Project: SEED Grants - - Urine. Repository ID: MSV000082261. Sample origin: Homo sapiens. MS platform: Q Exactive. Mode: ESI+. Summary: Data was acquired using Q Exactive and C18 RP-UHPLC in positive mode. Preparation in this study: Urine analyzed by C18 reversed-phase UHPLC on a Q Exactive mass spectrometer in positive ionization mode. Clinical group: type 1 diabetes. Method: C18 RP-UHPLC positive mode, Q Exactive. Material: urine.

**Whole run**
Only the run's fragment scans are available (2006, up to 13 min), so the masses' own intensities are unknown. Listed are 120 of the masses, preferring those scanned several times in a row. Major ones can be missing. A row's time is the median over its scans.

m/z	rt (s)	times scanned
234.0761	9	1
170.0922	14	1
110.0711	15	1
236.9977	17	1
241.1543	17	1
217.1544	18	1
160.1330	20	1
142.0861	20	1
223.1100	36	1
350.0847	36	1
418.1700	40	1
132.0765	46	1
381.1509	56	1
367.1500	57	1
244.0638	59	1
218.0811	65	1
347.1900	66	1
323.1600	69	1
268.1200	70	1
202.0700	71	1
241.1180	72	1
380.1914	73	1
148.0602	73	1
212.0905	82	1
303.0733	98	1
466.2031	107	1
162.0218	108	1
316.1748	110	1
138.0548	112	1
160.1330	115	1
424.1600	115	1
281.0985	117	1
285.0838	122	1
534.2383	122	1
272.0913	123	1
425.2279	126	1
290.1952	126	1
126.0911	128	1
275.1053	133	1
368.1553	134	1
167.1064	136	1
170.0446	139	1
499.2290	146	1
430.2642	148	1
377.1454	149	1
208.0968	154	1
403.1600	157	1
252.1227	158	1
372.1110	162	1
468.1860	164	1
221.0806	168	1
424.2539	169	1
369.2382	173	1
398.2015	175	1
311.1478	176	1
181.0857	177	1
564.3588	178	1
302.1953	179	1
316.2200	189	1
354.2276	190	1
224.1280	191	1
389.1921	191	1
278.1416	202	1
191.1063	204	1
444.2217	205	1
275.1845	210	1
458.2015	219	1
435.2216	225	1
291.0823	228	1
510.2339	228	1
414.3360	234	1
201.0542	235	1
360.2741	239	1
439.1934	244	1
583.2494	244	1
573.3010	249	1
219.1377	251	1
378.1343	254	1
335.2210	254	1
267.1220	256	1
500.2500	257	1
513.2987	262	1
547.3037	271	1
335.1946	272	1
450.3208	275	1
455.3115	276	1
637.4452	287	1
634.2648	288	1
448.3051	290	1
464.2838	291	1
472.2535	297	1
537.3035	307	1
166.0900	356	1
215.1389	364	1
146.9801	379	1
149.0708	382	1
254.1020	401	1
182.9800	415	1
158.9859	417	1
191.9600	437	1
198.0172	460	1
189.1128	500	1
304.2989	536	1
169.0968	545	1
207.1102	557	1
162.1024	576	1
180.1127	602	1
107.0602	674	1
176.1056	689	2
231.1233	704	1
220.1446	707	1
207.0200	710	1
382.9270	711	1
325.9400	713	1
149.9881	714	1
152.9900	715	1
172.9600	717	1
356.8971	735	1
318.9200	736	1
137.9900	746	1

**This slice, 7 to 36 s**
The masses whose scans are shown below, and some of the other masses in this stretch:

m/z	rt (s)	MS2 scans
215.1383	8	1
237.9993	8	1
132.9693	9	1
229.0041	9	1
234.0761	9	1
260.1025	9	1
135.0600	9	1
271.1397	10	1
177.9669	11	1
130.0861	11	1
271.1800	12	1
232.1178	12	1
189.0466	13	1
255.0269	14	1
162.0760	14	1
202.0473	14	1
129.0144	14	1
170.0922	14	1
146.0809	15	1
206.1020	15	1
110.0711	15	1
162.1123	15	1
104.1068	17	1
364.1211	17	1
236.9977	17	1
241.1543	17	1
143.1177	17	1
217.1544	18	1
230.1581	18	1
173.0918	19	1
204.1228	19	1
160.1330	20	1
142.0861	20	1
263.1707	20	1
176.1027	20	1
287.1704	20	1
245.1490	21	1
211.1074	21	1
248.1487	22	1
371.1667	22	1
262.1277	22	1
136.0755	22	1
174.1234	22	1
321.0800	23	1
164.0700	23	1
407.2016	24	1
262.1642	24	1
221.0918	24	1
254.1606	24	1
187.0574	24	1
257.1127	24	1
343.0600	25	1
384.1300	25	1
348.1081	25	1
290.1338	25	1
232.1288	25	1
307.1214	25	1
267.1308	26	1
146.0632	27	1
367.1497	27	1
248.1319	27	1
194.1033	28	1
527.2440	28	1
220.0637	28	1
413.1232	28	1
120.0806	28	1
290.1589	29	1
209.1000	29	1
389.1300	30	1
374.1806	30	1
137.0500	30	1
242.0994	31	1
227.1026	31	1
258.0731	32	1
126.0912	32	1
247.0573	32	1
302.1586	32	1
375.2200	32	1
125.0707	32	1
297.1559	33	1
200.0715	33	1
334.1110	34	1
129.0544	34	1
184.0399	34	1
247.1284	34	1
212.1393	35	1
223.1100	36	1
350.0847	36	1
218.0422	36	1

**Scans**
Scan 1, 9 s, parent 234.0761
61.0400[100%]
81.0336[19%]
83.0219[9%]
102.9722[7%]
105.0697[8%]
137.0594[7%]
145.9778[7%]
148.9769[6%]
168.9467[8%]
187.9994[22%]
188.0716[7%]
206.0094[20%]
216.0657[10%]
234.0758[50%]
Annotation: Low-mass fragments fit 105.0697 C8H9+, 81.0336 C5H5O+. Formula: undetermined. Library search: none.

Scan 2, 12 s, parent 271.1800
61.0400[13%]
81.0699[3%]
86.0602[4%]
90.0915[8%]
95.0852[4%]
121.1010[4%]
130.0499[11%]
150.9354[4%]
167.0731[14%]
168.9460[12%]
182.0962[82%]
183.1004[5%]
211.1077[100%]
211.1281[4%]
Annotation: [M+H]+ of C17H22N2O, probably Doxylamine, CN(C)CCOC(C)(c1ccccc1)c1ccccn1. Some main peaks are unassigned, so the spectrum may be mixed.

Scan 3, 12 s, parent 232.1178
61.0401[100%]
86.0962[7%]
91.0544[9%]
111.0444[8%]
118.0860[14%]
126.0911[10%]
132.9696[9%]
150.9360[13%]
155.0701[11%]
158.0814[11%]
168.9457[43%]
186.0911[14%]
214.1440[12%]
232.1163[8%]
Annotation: Ion formula probably C10H18NO5+. This ion alone may not settle the call. Some main peaks are unassigned, so the spectrum may be mixed.

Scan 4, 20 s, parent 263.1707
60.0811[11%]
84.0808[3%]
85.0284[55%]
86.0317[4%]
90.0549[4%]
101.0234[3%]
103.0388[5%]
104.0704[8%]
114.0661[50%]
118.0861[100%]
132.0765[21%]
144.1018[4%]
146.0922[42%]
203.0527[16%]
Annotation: Ion formula probably C10H23N4O4+. This ion alone may not settle the call.
Annotated peaks: 146.0922 C5H12N3O2+; 144.1018 C7H14NO2+; 132.0765 C4H10N3O2+; 118.0861 C5H12NO2+; 114.0661 C4H8N3O+; 104.0704 C4H10NO2+; 103.0388 C4H7O3+; 85.0284 C4H5O2+; 60.0811 C3H10N+

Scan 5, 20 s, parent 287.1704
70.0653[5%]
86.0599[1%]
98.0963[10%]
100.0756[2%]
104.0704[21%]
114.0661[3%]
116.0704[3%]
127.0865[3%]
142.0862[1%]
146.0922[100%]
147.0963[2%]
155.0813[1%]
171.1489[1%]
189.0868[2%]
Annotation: Low-mass fragments fit 146.0922 C5H12N3O2+, 104.0704 C4H10NO2+, 98.0963 C6H12N+. Candidate ion formulas, none certain: C12H23N4O4+, score 0.25. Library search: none.

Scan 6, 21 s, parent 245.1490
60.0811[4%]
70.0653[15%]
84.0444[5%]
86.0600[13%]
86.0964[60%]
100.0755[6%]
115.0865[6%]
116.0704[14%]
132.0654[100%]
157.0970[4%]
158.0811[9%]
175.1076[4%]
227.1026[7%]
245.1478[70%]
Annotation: Candidate ion formulas, none certain: C11H21N2O4+, score 0.68. If right, neutral C11H20N2O4, [M+H]+. If C11H21N2O4+: peaks explained: 158.0811 C7H12NO3+, 157.0970 C7H13N2O2+, 132.0654 C5H10NO3+, 116.0704 C5H10NO2+, 115.0865 C5H11N2O+, 100.0755 C5H10NO+, 86.0964 C5H12N+, 86.0600 C4H8NO+, 84.0444 C4H6NO+, 70.0653 C4H8N+. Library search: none.

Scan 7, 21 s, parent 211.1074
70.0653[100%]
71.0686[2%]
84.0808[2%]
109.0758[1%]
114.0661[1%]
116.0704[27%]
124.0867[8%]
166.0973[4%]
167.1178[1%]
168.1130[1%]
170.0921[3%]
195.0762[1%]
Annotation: Likely formula C10H14N2O3 ([M+H]+, ion C10H15N2O3+). Class: Carboxylic acids and derivatives.
Annotated peaks: 116.0704 C5H10NO2+ (loss of C5H5NO); 70.0653 C4H8N+

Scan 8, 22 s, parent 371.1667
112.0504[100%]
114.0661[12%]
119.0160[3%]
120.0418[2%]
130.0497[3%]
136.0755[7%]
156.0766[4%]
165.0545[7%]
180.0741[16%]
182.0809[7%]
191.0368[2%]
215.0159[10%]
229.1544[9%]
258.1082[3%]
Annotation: Low-mass fragments fit 136.0755 C8H10NO+, 114.0661 C4H8N3O+, 112.0504 C4H6N3O+. Candidate ion formulas, none certain: C14H23N6O6+, score 0.40. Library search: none.

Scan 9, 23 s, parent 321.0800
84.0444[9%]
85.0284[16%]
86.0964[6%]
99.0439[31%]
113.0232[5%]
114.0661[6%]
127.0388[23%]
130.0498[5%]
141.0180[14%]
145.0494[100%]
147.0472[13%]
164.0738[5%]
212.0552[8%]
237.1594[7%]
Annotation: Ion formula probably C12H17O10+.
Annotated peaks: 145.0494 C6H9O4+; 141.0180 C6H5O4+; 127.0388 C6H7O3+; 113.0232 C5H5O3+; 99.0439 C5H7O2+; 85.0284 C4H5O2+

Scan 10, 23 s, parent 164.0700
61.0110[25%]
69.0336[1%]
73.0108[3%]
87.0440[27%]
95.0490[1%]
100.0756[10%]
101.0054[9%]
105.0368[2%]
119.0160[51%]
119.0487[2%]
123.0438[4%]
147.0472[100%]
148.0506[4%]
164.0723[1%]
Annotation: Ion formula probably C9H10NO2+. A better scan would help confirm this.

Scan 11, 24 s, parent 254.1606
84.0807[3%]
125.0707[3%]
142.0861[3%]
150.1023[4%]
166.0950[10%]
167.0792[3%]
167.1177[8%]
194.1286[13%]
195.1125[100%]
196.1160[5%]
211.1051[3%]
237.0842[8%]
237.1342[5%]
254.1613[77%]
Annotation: [M+H]+ of C11H19N5O2; a weak lead is Verpacamide A, NC(N)=NCCCC1NC(=O)C2CCCN2C1=O or something close to it. Class: Carboxylic acids and derivatives.
Annotated peaks: 254.1613 C11H20N5O2+ precursor; 237.1342 C11H17N4O2+ (loss of NH3); 195.1125 C10H15N2O2+ (loss of CH5N3); 194.1286 C10H16N3O+ (loss of CH4N2O); 167.1177 C9H15N2O+ (loss of C2H5N3O)

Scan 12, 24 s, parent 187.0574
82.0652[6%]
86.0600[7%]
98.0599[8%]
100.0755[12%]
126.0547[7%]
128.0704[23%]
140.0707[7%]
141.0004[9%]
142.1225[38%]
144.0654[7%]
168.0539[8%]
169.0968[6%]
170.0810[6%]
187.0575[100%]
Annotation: Low-mass fragments fit 82.0652 C5H8N+. Formula: undetermined. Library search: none.

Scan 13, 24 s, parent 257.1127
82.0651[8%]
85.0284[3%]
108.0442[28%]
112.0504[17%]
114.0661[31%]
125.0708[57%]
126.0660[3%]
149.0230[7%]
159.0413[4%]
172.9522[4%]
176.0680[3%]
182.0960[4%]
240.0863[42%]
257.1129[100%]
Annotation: Likely formula C11H16N2O5 ([M+H]+, ion C11H17N2O5+).
Annotated peaks: 257.1129 C11H17N2O5+ precursor; 240.0863 C11H14NO5+ (loss of NH3); 149.0230 C8H5O3+; 125.0708 C6H9N2O+; 108.0442 C6H6NO+; 85.0284 C4H5O2+; 82.0651 C5H8N+
Possible structures for C11H16N2O5 [M+H]+ (probability): 1-(beta-Ribofuranosyl)-1,4-dihydronicotinamide, NC(=O)C1=CN(C2OC(CO)C(O)C2O)C=CC1 (0.45); none of these (0.55)

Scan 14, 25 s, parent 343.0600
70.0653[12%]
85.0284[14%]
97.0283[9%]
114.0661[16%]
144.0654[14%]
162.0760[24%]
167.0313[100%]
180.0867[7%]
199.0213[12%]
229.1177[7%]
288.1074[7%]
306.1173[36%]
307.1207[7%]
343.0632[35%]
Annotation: Low-mass fragments fit 162.0760 C6H12NO4+, 144.0654 C6H10NO3+, 114.0661 C4H8N3O+, 97.0283 C5H5O2+, 85.0284 C4H5O2+, 70.0653 C4H8N+. Formula: undetermined. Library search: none.

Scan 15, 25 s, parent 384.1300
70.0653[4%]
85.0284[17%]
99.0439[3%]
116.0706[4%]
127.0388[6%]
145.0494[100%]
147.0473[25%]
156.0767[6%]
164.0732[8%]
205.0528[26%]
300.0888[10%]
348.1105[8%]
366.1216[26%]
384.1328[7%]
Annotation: Low-mass fragments fit 156.0767 C6H10N3O2+, 145.0494 C6H9O4+, 127.0388 C6H7O3+, 85.0284 C4H5O2+. Formula: undetermined. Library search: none.

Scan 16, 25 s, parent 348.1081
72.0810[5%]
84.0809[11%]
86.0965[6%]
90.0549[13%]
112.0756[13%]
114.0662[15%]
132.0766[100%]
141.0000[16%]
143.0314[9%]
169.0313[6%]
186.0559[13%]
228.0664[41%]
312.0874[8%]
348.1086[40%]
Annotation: Ion formula C12H23NNaO7S+; adduct and structure open. This ion alone may not settle the call.

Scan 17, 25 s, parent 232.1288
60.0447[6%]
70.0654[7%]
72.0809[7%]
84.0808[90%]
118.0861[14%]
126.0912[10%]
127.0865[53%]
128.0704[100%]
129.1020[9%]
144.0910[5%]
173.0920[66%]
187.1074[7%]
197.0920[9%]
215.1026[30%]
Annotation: [M+H]+ of C9H17N3O4; best candidate, uncertain: N-acetylhomocitrulline, CC(=O)NC(CCCCNC(N)=O)C(=O)O. Class: Carboxylic acids and derivatives.
Annotated peaks: 215.1026 C9H15N2O4+ (loss of NH3); 197.0920 C9H13N2O3+ (loss of H2O + NH3); 187.1074 C8H15N2O3+ (loss of CH3NO); 173.0920 C7H13N2O3+ (loss of C2H5NO); 129.1020 C6H13N2O+; 128.0704 C6H10NO2+; 127.0865 C6H11N2O+; 126.0912 C7H12NO+; 118.0861 C5H12NO2+; 84.0808 C5H10N+; 72.0809 C4H10N+; 70.0654 C4H8N+; 60.0447 C2H6NO+
Possible structures for C9H17N3O4 [M+H]+ (probability): N-acetylhomocitrulline, CC(=O)NC(CCCCNC(N)=O)C(=O)O (0.58); 6-acetamido-2-(carbamoylamino)hexanoic acid, CC(=O)NCCCCC(NC(N)=O)C(=O)O (0.04); none of these (0.38)

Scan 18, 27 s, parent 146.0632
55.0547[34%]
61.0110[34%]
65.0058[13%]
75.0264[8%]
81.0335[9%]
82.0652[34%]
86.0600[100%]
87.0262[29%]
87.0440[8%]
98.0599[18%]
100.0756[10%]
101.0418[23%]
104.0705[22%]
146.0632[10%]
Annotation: Ion formula C6H12NOS+; adduct and structure open. A better scan would help confirm this.
Annotated peaks: 146.0632 C6H12NOS+ precursor; 101.0418 C5H9S+ (loss of CH3NO); 100.0756 C5H10NO+ (loss of CH2S); 98.0599 C5H8NO+ (loss of CH4S); 87.0262 C4H7S+ (loss of C2H5NO); 86.0600 C4H8NO+ (loss of C2H4S); 82.0652 C5H8N+ (loss of CH4OS); 81.0335 C5H5O+; 75.0264 C3H7S+ (loss of C3H5NO); 65.0058 CH5OS+ (loss of C5H7N); 61.0110 C2H5S+ (loss of C4H7NO); 55.0547 C4H7+ (loss of C2H5NOS)

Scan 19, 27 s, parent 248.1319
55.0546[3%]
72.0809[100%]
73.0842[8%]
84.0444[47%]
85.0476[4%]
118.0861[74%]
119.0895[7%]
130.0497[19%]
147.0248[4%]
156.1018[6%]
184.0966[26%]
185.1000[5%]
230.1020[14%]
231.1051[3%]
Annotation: [M+H]+ of C10H18N2O5; best candidate, uncertain: gamma-glutamylvaline, CC(C)C(NC(=O)CCC(N)C(=O)O)C(=O)O. Class: Carboxylic acids and derivatives. What was isolated is the M+1 isotope of that ion.

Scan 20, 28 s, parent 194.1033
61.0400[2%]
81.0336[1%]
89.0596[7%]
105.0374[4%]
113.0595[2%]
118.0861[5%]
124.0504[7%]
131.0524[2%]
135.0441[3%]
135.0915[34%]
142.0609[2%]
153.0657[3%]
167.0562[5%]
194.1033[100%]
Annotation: Likely formula C8H11N5O ([M+H]+, ion C8H12N5O+).

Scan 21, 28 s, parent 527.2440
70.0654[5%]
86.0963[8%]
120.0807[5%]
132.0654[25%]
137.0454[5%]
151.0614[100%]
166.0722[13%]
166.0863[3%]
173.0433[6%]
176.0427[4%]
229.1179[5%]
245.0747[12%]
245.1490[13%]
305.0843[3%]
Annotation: Low-mass fragments fit 166.0722 C6H8N5O+, 151.0614 C6H7N4O+, 132.0654 C5H10NO3+, 120.0807 C8H10N+, 86.0963 C5H12N+. Formula: undetermined. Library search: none.

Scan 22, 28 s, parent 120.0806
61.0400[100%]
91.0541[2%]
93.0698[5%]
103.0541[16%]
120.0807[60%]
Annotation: Ion formula C8H10N+; adduct and structure open. Some main peaks are unassigned, so the spectrum may be mixed.

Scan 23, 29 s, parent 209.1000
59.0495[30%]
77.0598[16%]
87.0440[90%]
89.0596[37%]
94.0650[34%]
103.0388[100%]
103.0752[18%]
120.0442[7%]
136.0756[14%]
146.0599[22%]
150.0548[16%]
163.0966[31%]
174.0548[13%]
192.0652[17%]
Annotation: Low-mass fragments fit 103.0752 C5H11O2+, 103.0388 C4H7O3+, 89.0596 C4H9O2+, 87.0440 C4H7O2+, 59.0495 C3H7O+. Commonly read as 89.0596 (polyethylene glycol unit), though other structures fit. Formula: undetermined. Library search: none.

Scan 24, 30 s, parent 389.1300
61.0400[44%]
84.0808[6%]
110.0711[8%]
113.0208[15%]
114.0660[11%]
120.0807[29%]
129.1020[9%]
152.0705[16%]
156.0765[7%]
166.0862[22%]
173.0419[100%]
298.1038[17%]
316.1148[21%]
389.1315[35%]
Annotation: Ion formula probably C17H22N2NaO7+.
Annotated peaks: 389.1315 C17H22N2NaO7+ precursor; 316.1148 C15H19NNaO5+ (loss of C2H3NO2); 298.1038 C15H17NNaO4+ (loss of C2H5NO3); 173.0419 C5H10NaO5+; 166.0862 C9H12NO2+; 152.0705 C8H10NO2+; 129.1020 C6H13N2O+; 120.0807 C8H10N+; 113.0208 C3H6NaO3+; 84.0808 C5H10N+
Possible structures for C17H22N2O7 [M+Na]+ (probability): O=C(O)C1Cc2c([nH]c3ccccc23)C(C(O)C(O)C(O)C(O)CO)N1 (0.49); Tryptophan 2-C-mannoside, NC(Cc1c(C2OC(CO)C(O)C(O)C2O)[nH]c2ccccc12)C(=O)O (0.04); none of these (0.47)

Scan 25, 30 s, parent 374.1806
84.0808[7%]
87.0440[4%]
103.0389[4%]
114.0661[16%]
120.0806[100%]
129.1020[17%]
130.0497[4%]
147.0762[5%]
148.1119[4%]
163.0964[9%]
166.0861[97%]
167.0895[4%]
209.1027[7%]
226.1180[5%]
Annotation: Low-mass fragments fit 163.0964 C7H15O4+, 147.0762 C5H11N2O3+, 129.1020 C6H13N2O+, 120.0806 C8H10N+, 114.0661 C4H8N3O+, 84.0808 C5H10N+. Commonly read as 120.0806 (phenylalanine immonium), though other structures fit. Formula: undetermined. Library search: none.

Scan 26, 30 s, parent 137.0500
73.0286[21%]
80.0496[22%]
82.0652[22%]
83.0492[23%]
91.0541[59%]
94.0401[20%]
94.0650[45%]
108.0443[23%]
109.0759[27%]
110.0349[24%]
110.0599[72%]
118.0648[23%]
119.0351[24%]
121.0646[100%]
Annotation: Formula: undetermined. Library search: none.

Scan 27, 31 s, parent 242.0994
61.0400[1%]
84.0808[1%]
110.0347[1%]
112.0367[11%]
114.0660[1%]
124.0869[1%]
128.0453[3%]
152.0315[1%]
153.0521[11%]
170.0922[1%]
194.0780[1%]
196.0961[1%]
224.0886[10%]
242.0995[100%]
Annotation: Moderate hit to pantothenic acid, CC(C)(CO)C(O)C(=O)NCCC(=O)O; C9H17NO5 as [M+Na]+. The formula is firmer than the structure. (Organic oxygen compounds / Organooxygen compounds).
Annotated peaks: 242.0995 C9H17NNaO5+ precursor; 224.0886 C9H15NNaO4+ (loss of H2O); 194.0780 C8H13NNaO3+ (loss of CH4O2); 153.0521 C6H10NaO3+ (loss of C3H7NO2); 112.0367 C3H7NNaO2+

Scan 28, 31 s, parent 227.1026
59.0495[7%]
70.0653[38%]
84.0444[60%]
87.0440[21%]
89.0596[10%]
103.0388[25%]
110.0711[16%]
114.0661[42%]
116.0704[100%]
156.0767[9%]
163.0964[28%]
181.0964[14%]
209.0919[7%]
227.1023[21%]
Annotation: [M+H]+ of C10H14N2O4; a weak lead is PyroGlu-Pro, O=C1CCC(C(=O)N2CCCC2C(=O)O)N1 or something close to it. Class: Carboxylic acids and derivatives.
Annotated peaks: 227.1023 C10H15N2O4+ precursor; 209.0919 C10H13N2O3+ (loss of H2O); 181.0964 C9H13N2O2+ (loss of CH2O2); 116.0704 C5H10NO2+; 103.0388 C4H7O3+; 89.0596 C4H9O2+; 87.0440 C4H7O2+; 84.0444 C4H6NO+; 70.0653 C4H8N+; 59.0495 C3H7O+
Possible structures for C10H14N2O4 [M+H]+ (probability): PyroGlu-Pro, O=C1CCC(C(=O)N2CCCC2C(=O)O)N1 (0.29); none of these (0.71)

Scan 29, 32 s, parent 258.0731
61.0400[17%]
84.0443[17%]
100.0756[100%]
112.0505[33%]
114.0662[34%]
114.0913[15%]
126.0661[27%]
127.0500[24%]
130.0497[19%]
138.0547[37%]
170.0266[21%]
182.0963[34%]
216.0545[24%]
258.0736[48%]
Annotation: Comes out with scan 27, and the two masses fit one molecule, C9H17NO5, as [M+Na]+ there and [M+K]+ here. That would make the ion C9H17KNO5+.

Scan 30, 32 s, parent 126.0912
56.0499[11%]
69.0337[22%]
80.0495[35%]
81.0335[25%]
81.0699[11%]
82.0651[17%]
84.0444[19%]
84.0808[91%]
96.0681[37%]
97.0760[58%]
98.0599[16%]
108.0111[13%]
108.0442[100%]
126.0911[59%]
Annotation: Ion formula C7H12NO+; adduct and structure open. Possibly formed in the source.
Annotated peaks: 126.0911 C7H12NO+ precursor; 98.0599 C5H8NO+ (loss of C2H4); 84.0808 C5H10N+ (loss of C2H2O); 84.0444 C4H6NO+ (loss of C3H6); 82.0651 C5H8N+ (loss of C2H4O); 81.0699 C6H9+ (loss of CH3NO); 81.0335 C5H5O+ (loss of C2H7N); 80.0495 C5H6N+ (loss of C2H6O); 69.0337 C4H5O+ (loss of C3H7N); 56.0499 C3H6N+ (loss of C4H6O)

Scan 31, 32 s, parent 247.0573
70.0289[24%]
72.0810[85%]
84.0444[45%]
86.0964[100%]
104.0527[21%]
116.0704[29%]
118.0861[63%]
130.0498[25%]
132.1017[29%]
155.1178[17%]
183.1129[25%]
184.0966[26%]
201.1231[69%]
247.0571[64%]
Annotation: Low-mass fragments fit 130.0498 C5H8NO3+, 118.0861 C5H12NO2+, 116.0704 C5H10NO2+, 86.0964 C5H12N+, 84.0444 C4H6NO+, 72.0810 C4H10N+, 70.0289 C3H4NO+. Commonly read as 86.0964 (leucine or isoleucine immonium), 84.0444 (glutamate or glutamine fragment), though other structures fit. Formula: undetermined. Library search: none.

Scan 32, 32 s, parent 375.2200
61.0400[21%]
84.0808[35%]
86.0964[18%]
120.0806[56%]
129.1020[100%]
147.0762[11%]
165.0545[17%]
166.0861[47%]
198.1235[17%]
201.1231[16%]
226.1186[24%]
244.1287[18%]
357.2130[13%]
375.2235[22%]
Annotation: Low-mass fragments fit 147.0762 C5H11N2O3+, 129.1020 C6H13N2O+, 120.0806 C8H10N+, 86.0964 C5H12N+, 84.0808 C5H10N+. Commonly read as 120.0806 (phenylalanine immonium), 86.0964 (leucine or isoleucine immonium), 84.0808 (lysine or pipecolate immonium), though other structures fit. Formula: undetermined. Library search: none.

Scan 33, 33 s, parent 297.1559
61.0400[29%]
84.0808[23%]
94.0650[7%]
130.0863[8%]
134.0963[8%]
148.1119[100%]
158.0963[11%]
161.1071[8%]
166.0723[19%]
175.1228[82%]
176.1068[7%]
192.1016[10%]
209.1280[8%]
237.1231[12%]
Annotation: Low-mass fragments fit 161.1071 C10H13N2+, 158.0963 C11H12N+, 148.1119 C10H14N+, 134.0963 C9H12N+, 130.0863 C6H12NO2+, 94.0650 C6H8N+, 84.0808 C5H10N+. Commonly read as 84.0808 (lysine or pipecolate immonium), though other structures fit. Formula: undetermined. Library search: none.

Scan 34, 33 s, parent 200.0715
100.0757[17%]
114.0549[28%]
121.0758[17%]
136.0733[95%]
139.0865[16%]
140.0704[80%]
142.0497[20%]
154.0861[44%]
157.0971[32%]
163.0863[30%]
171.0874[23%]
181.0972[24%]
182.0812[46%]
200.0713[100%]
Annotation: Ion formula probably C7H15NNaO2S+. This ion alone may not settle the call.

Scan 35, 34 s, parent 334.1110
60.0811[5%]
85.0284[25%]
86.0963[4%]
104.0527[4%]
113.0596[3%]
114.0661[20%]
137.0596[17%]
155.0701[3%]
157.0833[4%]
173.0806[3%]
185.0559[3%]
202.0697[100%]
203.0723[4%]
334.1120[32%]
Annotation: Likely formula C12H17N5O5 ([M+Na]+, ion C12H17N5NaO5+).
Annotated peaks: 334.1120 C12H17N5NaO5+ precursor; 202.0697 C7H9N5NaO+; 157.0833 C6H14NaO3+; 137.0596 C8H9O2+; 114.0661 C4H8N3O+; 86.0963 C5H12N+; 85.0284 C4H5O2+; 60.0811 C3H10N+
Possible structures for C12H17N5O5 [M+Na]+ (probability): N2,N2-Dimethylguanosine, CN(C)c1nc2c(ncn2C2OC(CO)C(O)C2O)c(=O)[nH]1 (0.23); none of these (0.77)

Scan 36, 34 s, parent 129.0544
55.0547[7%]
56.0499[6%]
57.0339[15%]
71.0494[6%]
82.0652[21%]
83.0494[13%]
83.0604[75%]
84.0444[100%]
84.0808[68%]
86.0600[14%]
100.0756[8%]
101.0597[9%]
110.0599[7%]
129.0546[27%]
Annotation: Precursor loses CH2O2 to 83.0494. Low-mass fragments fit 101.0597 C5H9O2+, 84.0444 C4H6NO+, 83.0604 C4H7N2+, 83.0494 C5H7O+, 71.0494 C4H7O+, 57.0339 C3H5O+, 56.0499 C3H6N+, 55.0547 C4H7+. Commonly read as 84.0444 (glutamate or glutamine fragment), though other structures fit. Formula: undetermined. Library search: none.

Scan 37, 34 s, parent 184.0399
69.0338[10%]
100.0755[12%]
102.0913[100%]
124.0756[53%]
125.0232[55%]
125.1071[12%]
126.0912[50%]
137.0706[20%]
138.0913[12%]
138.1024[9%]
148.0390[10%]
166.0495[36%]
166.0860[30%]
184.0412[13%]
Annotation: Low-mass fragments fit 137.0706 C7H9N2O+. Formula: undetermined. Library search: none.

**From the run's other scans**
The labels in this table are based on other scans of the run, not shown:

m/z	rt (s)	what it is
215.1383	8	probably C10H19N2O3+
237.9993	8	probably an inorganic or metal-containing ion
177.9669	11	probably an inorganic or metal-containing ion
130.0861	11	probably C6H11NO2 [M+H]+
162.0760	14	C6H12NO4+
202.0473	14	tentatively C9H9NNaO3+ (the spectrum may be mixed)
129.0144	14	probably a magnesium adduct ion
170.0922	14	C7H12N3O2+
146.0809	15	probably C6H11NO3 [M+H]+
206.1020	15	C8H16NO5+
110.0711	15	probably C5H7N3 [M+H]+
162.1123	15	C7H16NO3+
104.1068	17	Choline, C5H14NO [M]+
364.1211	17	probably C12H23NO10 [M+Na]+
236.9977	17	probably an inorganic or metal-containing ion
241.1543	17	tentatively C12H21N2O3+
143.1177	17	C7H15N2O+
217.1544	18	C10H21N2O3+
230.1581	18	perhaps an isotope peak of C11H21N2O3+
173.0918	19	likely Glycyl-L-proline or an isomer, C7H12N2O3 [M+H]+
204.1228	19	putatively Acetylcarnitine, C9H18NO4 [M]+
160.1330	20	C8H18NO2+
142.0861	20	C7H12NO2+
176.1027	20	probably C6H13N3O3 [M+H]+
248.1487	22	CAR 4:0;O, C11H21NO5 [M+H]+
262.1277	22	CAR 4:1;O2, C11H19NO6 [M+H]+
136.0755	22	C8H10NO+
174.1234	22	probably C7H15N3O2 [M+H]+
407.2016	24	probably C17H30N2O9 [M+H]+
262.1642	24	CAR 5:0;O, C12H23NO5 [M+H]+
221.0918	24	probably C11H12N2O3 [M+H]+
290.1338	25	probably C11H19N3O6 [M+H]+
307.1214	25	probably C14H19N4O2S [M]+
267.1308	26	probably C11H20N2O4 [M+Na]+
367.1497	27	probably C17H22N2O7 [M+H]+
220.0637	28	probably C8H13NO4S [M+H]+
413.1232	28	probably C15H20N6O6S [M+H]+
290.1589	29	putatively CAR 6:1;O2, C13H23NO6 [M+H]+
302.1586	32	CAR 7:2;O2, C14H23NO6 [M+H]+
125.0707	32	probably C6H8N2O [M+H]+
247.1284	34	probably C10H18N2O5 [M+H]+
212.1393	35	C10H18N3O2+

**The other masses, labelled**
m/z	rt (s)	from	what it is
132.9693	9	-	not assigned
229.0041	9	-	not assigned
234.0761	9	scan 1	not assigned
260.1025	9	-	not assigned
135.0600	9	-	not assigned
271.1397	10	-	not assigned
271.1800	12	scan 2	likely Doxylamine, C17H22N2O [M+H]+ (the spectrum may be mixed)
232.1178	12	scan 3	tentatively C10H18NO5+ (the spectrum may be mixed)
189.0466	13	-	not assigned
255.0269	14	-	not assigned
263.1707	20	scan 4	tentatively C10H23N4O4+
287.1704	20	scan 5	not assigned
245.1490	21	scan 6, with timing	probably [M+H]+ of the molecule that gives 267.1308 (C11H20N2O4)
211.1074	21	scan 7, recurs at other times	probably C10H14N2O3 [M+H]+ (perhaps background, or a peak's tail)
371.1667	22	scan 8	not assigned
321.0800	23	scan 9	tentatively C12H17O10+
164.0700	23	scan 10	tentatively C9H10NO2+
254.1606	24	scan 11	tentatively Verpacamide A or an isomer, C11H19N5O2 [M+H]+
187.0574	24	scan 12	not assigned
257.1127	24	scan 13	probably C11H16N2O5 [M+H]+
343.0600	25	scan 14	not assigned
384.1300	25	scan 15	not assigned
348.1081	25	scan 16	probably C12H23NNaO7S+
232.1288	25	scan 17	tentatively N-acetylhomocitrulline, C9H17N3O4 [M+H]+
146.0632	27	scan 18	probably C6H12NOS+
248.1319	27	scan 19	perhaps an isotope peak of C10H19N2O5+
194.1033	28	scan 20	probably C8H11N5O [M+H]+
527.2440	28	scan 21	not assigned
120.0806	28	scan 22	probably C8H10N+ (the spectrum may be mixed)
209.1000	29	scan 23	not assigned
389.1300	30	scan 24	tentatively C17H22N2NaO7+
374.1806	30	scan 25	not assigned
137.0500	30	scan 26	not assigned
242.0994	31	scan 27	tentatively pantothenic acid or an isomer, C9H17NO5 [M+Na]+
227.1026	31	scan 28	tentatively PyroGlu-Pro or an isomer, C10H14N2O4 [M+H]+
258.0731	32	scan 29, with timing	probably [M+K]+ of the molecule that gives 242.0994 (tentatively pantothenic acid or an isomer)
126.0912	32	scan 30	C7H12NO+
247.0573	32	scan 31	not assigned
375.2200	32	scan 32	not assigned
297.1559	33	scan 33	not assigned
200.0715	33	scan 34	tentatively C7H15NNaO2S+
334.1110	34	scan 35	probably C12H17N5O5 [M+Na]+
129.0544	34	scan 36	not assigned
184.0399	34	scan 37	not assigned
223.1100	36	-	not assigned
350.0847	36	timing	probably [M+K]+ of the molecule that gives 334.1110 (C12H17N5O5)
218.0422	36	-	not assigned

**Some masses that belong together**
- At 26 s, 2 masses probably come from one molecule, C11H20N2O4: 267.1308 [M+Na]+ and 245.1490 [M+H]+.
- At 31 s, 2 masses probably come from one molecule, tentatively pantothenic acid or an isomer (C9H17NO5): 242.0994 [M+Na]+ and 258.0731 [M+K]+.
- At 34 s, 2 masses probably come from one molecule, C12H17N5O5: 334.1110 [M+Na]+ and 350.0847 [M+K]+.